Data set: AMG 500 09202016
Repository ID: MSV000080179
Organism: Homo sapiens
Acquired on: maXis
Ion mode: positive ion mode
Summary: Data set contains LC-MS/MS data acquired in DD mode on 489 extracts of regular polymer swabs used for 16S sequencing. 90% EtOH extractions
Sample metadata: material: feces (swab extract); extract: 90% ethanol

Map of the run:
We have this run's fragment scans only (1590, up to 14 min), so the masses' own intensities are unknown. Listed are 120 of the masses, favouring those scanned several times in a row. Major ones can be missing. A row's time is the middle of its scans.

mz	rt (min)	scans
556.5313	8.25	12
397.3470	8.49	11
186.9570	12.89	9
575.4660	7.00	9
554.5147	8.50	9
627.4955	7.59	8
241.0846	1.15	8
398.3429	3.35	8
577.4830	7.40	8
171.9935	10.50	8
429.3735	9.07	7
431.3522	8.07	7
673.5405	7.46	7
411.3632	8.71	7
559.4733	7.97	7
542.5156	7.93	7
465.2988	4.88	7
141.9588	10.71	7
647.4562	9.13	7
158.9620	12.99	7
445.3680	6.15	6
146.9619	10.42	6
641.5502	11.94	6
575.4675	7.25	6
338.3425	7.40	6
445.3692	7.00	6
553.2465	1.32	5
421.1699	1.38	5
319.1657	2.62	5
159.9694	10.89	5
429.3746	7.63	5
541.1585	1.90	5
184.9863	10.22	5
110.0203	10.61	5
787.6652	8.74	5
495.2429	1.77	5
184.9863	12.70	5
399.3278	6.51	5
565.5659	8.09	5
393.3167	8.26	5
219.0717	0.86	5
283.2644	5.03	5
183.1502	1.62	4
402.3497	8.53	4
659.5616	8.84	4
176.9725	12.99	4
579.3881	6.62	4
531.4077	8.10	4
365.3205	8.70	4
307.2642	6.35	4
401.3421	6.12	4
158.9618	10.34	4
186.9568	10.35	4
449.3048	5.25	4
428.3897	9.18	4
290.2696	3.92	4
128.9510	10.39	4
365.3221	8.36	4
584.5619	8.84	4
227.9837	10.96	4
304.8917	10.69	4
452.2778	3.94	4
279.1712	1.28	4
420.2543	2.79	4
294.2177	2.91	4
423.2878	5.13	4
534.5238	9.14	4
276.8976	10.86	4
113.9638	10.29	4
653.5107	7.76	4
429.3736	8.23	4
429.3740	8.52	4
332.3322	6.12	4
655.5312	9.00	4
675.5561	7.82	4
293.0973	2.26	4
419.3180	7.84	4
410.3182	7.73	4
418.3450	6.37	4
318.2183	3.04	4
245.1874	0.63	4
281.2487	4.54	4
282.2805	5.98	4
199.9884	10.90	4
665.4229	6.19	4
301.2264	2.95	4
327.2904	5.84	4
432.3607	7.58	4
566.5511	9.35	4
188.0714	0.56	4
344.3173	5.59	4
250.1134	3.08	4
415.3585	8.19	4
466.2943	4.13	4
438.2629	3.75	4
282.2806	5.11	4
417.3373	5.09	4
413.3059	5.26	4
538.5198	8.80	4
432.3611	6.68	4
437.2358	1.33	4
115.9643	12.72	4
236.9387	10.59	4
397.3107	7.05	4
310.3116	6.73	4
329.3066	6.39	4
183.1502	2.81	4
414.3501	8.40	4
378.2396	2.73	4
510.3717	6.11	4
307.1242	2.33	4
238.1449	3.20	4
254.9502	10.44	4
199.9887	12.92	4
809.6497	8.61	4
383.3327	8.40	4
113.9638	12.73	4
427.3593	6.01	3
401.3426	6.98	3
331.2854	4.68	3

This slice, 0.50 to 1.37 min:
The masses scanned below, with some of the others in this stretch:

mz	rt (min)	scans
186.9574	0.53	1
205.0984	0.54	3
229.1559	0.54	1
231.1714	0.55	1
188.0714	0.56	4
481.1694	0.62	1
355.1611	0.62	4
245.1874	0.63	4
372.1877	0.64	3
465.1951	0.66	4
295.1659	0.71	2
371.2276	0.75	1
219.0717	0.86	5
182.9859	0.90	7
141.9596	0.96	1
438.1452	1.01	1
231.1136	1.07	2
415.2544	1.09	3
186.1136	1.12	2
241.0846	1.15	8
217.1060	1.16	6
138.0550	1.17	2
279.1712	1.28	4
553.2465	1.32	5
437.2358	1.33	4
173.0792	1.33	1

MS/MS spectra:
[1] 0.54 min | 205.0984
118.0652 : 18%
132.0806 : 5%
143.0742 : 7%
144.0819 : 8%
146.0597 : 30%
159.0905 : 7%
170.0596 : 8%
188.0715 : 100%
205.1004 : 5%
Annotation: [M+H]+ of Tryptophan (C11H12N2O2); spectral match. NC(Cc1c[nH]c2ccccc12)C(=O)O Ambiguous: O=C(O)CNCc1c[nH]c2ccccc12 fits too. Class: Indoles and derivatives.
Annotated peaks:
m/z 118.0652 C8H8N+ (loss of C3H5NO2)
m/z 132.0806 C9H10N+ (loss of C2H3NO2)
m/z 144.0819 C10H10N+ (loss of CH3NO2)
m/z 146.0597 C9H8NO+ (loss of C2H5NO)
m/z 170.0596 C11H8NO+ (loss of H2O + NH3)
m/z 188.0715 C11H10NO2+ (loss of NH3)

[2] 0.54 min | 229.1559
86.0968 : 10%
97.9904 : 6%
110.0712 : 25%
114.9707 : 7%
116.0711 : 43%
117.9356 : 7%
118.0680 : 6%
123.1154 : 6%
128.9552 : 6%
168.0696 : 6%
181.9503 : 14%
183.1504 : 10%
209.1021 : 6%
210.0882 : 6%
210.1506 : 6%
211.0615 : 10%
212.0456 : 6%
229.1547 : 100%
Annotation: Tentative composition C11H21N2O3+. This scan alone may not settle the call.

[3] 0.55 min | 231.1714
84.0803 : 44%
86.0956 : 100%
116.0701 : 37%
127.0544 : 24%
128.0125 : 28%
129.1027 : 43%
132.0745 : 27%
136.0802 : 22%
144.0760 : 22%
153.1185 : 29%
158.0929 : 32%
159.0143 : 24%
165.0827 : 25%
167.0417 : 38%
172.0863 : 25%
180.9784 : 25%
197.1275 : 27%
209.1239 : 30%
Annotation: Low-mass fragments fit 116.0701 C5H10NO2+, 84.0803 C5H10N+.

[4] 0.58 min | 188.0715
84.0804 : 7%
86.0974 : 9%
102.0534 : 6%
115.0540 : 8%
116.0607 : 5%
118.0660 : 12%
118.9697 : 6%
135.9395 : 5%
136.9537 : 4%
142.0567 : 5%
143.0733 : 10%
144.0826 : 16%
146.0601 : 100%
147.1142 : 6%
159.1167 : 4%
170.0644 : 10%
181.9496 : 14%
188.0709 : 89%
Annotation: Comes out with scan 1, and the two masses fit one molecule, C11H12N2O2, as [M+H]+ there and [M+H-NH3]+ here. So this ion is probably C11H10NO2+.
Annotated peaks:
m/z 115.0540 C9H7+ (loss of C2H3NO2)
m/z 118.0660 C8H8N+ (loss of C3H2O2)
m/z 143.0733 C10H9N+•
m/z 146.0601 C9H8NO+ (loss of C2H2O)
m/z 188.0709 C11H10NO2+ (precursor)

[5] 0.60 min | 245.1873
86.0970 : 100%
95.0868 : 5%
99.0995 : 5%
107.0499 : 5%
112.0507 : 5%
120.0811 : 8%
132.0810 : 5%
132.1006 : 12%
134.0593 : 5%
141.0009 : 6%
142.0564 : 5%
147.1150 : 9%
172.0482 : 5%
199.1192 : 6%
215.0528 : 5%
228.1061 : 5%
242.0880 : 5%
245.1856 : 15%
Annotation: The ion is C12H25N2O3+. Estimated probability 0.93. Likely class: Carboxylic acids and derivatives. This scan alone may not settle the call.
Annotated peaks:
m/z 86.0970 C5H12N+
m/z 95.0868 C7H11+
m/z 107.0499 C7H7O+
m/z 120.0811 C8H10N+
m/z 132.0810 C9H10N+
m/z 245.1856 C12H25N2O3+ (precursor)

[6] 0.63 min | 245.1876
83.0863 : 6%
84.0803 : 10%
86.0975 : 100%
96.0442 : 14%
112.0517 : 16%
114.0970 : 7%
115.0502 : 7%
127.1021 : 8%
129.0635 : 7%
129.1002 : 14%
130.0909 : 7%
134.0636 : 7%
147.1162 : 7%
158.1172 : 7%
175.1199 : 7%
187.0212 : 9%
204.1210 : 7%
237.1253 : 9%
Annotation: The ion is C12H25N2O3+. Estimated probability 0.95. Likely class: Carboxylic acids and derivatives.
Annotated peaks:
m/z 83.0863 C6H11+
m/z 84.0803 C5H10N+
m/z 86.0975 C5H12N+
m/z 96.0442 C5H6NO+
m/z 115.0502 C4H7N2O2+
m/z 158.1172 C8H16NO2+ (loss of C4H9NO)
Chance of each structure for C12H24N2O3 [M+H]+:
Leucylleucine, CC(C)CC(N)C(=O)NC(CC(C)C)C(=O)O (7%)
H-Leu-Ile-OH, CCC(C)C(NC(=O)C(N)CC(C)C)C(=O)O (3%)
none of these (90%)

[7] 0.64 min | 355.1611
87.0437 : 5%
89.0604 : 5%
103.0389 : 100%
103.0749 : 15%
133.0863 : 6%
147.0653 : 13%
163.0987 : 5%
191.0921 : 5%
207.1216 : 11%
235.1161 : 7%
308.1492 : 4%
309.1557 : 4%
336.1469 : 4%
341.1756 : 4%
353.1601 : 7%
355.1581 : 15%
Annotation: Ion C14H27O10+, likely [M+H]+ of C14H26O10; structure open. Estimated probability 0.81.
Annotated peaks:
m/z 87.0437 C4H7O2+
m/z 89.0604 C4H9O2+
m/z 103.0389 C4H7O3+
m/z 103.0749 C5H11O2+
m/z 133.0863 C6H13O3+
m/z 147.0653 C6H11O4+
m/z 191.0921 C8H15O5+
m/z 309.1557 C13H25O8+ (loss of CH2O2)
m/z 355.1581 C14H27O10+ (precursor)
Chance of each structure for C14H26O10 [M+H]+:
O=C(O)OCCCOCCOCCOCCOCCCOC(=O)O (20%)
COCCOC(=O)OCCOC(C)COCCOC(=O)OCCO (6%)
CC(O)COC(=O)OCCOC(C)COCCOC(=O)OCCO (6%)
none of these (68%)

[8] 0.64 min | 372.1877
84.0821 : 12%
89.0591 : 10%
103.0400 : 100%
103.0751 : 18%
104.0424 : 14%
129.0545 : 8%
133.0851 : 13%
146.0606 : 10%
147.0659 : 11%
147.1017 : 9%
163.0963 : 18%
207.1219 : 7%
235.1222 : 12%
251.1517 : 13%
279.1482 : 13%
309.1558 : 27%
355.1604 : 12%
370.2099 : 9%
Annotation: Elutes with scan 7, and together they fit one molecule, C14H26O10, as [M+H]+ there and [M+NH4]+ here. The ion is then C14H30NO10+.
Annotated peaks:
m/z 89.0591 C4H9O2+
m/z 103.0400 C4H7O3+
m/z 103.0751 C5H11O2+
m/z 129.0545 C6H9O3+
m/z 146.0606 C9H8NO+
m/z 147.0659 C6H11O4+
m/z 147.1017 C7H15O3+
m/z 163.0963 C7H15O4+
m/z 235.1222 C13H17NO3+•
m/z 309.1558 C13H25O8+ (loss of CH5NO2)
m/z 355.1604 C14H27O10+ (loss of NH3)
Chance of each structure for C14H26O10 [M+NH4]+:
O=C(O)OCCCOCCOCCOCCOCCCOC(=O)O (15%)
none of these (85%)

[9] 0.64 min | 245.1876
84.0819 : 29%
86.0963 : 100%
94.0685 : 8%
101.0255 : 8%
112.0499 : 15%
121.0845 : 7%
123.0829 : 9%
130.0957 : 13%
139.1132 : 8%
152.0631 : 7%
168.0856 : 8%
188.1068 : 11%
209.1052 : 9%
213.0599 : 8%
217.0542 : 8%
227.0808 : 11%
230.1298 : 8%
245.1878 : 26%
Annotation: Tentative composition C12H25N2O3+. Estimated probability 0.58. Likely class: Carboxylic acids and derivatives.
Annotated peaks:
m/z 84.0819 C5H10N+
m/z 86.0963 C5H12N+
m/z 139.1132 C9H15O+
m/z 245.1878 C12H25N2O3+ (precursor)

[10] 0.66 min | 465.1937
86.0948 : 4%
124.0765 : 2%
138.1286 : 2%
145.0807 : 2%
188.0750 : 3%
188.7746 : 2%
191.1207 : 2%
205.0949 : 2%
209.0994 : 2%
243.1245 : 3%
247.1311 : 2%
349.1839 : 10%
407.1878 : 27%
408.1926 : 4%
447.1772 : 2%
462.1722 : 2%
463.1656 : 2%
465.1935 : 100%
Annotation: Low-mass fragments fit 138.1286 C9H16N+, 124.0765 C7H10NO+.

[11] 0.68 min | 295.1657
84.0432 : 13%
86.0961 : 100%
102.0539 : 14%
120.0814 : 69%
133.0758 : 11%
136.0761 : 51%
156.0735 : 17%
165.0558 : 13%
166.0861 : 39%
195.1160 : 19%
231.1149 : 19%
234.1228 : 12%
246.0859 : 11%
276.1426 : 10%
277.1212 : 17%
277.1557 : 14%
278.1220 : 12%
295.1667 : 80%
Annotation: Ion C15H23N2O4+, likely [M+H]+ of C15H22N2O4; structure open. Estimated probability 0.82.
Annotated peaks:
m/z 86.0961 C5H12N+
m/z 120.0814 C8H10N+
m/z 133.0758 C8H9N2+
m/z 136.0761 C8H10NO+
m/z 165.0558 C9H9O3+
m/z 166.0861 C9H12NO2+
m/z 231.1149 C13H15N2O2+
m/z 277.1557 C15H21N2O3+ (loss of H2O)
m/z 295.1667 C15H23N2O4+ (precursor)

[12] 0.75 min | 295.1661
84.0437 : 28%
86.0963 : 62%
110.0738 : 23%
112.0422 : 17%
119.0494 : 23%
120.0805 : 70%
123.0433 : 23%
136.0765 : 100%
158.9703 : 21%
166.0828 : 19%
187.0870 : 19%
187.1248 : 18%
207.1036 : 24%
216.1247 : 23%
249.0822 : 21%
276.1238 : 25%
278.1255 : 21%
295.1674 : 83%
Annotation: Ion C15H23N2O4+, likely [M+H]+ of C15H22N2O4; structure open.

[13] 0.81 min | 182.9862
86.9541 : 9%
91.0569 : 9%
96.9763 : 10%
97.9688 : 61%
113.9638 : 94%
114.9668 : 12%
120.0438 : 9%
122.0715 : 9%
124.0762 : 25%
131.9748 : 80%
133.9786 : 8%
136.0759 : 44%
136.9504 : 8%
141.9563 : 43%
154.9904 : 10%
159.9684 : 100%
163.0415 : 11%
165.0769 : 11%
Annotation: Reads as inorganic or metal-containing ion. Estimated probability 0.80.

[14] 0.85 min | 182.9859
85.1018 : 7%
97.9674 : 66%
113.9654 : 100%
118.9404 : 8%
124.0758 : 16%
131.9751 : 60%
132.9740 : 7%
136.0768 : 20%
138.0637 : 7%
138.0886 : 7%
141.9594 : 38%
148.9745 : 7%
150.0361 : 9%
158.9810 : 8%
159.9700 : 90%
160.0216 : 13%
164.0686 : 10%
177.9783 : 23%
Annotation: Reads as inorganic or metal-containing ion. Estimated probability 0.80.

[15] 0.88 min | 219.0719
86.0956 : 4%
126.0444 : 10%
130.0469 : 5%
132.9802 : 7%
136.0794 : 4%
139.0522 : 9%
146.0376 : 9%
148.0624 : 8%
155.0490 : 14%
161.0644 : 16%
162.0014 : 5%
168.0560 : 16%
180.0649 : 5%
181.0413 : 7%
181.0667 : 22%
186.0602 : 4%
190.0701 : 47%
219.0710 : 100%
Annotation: No annotation.

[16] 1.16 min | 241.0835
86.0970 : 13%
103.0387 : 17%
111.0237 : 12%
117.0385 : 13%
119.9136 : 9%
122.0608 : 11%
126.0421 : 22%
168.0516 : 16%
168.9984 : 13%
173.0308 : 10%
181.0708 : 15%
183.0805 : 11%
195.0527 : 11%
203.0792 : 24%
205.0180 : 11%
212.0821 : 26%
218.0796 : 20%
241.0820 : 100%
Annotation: Low-mass fragments fit 122.0608 C7H8NO+, 103.0387 C4H7O3+, 86.0970 C5H12N+.

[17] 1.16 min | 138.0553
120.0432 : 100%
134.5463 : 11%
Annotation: The ion is C7H8NO2+. This scan alone may not settle the call.

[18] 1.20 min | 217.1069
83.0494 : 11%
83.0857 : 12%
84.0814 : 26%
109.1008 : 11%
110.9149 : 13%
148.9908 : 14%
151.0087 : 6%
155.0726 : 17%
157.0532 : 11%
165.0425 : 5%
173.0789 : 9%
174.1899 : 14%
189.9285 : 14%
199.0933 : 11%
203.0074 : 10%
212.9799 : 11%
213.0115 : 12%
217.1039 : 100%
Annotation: Low-mass fragments fit 109.1008 C8H13+, 84.0814 C5H10N+, 83.0857 C6H11+.

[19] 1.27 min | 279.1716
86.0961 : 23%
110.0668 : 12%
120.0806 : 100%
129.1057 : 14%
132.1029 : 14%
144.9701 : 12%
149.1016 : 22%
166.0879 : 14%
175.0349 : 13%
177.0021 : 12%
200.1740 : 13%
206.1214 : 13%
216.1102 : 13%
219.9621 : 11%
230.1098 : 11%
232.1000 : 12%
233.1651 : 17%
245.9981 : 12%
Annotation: Ion C15H23N2O3+, likely [M+H]+ of C15H22N2O3; structure open. Much of the strong signal is not assigned to this ion.

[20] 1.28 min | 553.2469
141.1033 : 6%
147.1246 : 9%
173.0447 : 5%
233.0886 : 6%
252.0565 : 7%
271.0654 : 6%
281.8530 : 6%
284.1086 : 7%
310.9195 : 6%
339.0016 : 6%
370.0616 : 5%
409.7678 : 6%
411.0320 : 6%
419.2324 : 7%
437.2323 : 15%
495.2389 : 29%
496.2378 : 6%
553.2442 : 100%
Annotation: Low-mass fragments fit 147.1246 C5H15N4O+, 141.1033 C7H13N2O+.

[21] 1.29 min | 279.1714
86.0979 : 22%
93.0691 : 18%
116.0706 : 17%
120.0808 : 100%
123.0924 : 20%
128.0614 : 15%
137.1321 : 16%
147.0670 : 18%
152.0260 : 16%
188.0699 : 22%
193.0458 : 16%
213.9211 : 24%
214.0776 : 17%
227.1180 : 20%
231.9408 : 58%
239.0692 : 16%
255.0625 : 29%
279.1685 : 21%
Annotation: Tentative composition C15H23N2O3+.

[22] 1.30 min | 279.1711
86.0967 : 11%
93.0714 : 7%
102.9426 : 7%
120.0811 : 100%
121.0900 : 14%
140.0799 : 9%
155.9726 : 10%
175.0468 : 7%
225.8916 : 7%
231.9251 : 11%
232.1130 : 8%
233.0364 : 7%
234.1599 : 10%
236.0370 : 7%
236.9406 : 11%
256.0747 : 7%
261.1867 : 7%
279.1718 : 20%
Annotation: Ion C15H23N2O3+, likely [M+H]+ of C15H22N2O3; structure open. Estimated probability 0.91. Likely class: Carboxylic acids and derivatives.
Annotated peaks:
m/z 86.0967 C5H12N+
m/z 120.0811 C8H10N+
m/z 121.0900 C8H11N+•
m/z 279.1718 C15H23N2O3+ (precursor)

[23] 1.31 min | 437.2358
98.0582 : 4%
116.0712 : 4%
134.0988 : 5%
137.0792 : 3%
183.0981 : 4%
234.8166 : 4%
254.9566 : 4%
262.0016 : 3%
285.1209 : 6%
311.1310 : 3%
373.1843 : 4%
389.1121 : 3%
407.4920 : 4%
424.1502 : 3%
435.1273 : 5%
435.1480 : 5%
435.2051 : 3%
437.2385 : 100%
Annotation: Tentative composition C18H38NaO10+. This ion alone may not settle the call.

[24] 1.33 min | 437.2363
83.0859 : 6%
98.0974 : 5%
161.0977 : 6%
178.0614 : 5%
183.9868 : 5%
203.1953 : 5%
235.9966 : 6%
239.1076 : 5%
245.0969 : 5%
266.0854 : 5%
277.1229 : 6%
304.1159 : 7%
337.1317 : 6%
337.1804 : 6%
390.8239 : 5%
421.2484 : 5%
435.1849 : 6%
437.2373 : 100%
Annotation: Tentative composition C18H38NaO10+. This ion alone may not settle the call.

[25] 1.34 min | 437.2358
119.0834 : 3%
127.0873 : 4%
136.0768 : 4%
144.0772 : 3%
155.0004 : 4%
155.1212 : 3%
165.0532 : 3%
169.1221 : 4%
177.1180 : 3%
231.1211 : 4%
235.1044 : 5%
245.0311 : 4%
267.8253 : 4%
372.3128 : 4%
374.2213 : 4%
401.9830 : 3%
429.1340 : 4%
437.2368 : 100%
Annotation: Tentative composition C18H38NaO10+. This ion alone may not settle the call.

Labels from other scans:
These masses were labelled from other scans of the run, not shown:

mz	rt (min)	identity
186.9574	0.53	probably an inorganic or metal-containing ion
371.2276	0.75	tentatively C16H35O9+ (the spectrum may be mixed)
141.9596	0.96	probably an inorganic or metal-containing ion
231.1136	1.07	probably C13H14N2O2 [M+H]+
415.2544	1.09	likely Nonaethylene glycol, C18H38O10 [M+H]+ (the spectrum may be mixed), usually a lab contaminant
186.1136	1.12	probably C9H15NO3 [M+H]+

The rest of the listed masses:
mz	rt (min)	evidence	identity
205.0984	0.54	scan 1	putatively Tryptophan or an isomer, C11H12N2O2 [M+H]+
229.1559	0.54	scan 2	tentatively C11H21N2O3+
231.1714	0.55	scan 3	unlabelled
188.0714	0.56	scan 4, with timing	probably [M+H-NH3]+ of the molecule that gives 205.0984 (putatively Tryptophan or an isomer)
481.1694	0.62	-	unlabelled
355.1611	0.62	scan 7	probably C14H26O10 [M+H]+
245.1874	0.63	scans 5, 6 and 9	probably C12H25N2O3+
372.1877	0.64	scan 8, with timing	probably [M+NH4]+ of the molecule that gives 355.1611 (C14H26O10)
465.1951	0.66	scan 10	unlabelled
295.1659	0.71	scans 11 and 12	probably C15H22N2O4 [M+H]+
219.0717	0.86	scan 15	unlabelled
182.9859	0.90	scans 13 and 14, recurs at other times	probably an inorganic or metal-containing ion (perhaps background, or a peak's tail)
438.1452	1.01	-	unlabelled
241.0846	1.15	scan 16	unlabelled
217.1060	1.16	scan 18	unlabelled
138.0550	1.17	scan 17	probably C7H8NO2+
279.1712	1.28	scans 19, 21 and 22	probably C15H22N2O3 [M+H]+ (the spectrum may be mixed)
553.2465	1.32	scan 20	unlabelled
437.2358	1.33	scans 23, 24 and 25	tentatively C18H38NaO10+
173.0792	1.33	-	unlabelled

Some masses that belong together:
- At 0.54 min, 2 masses probably come from one molecule, putatively Tryptophan or an isomer (C11H12N2O2): 205.0984 [M+H]+ and 188.0714 [M+H-NH3]+.
- At 0.62 min, 2 masses probably come from one molecule, C14H26O10: 355.1611 [M+H]+ and 372.1877 [M+NH4]+.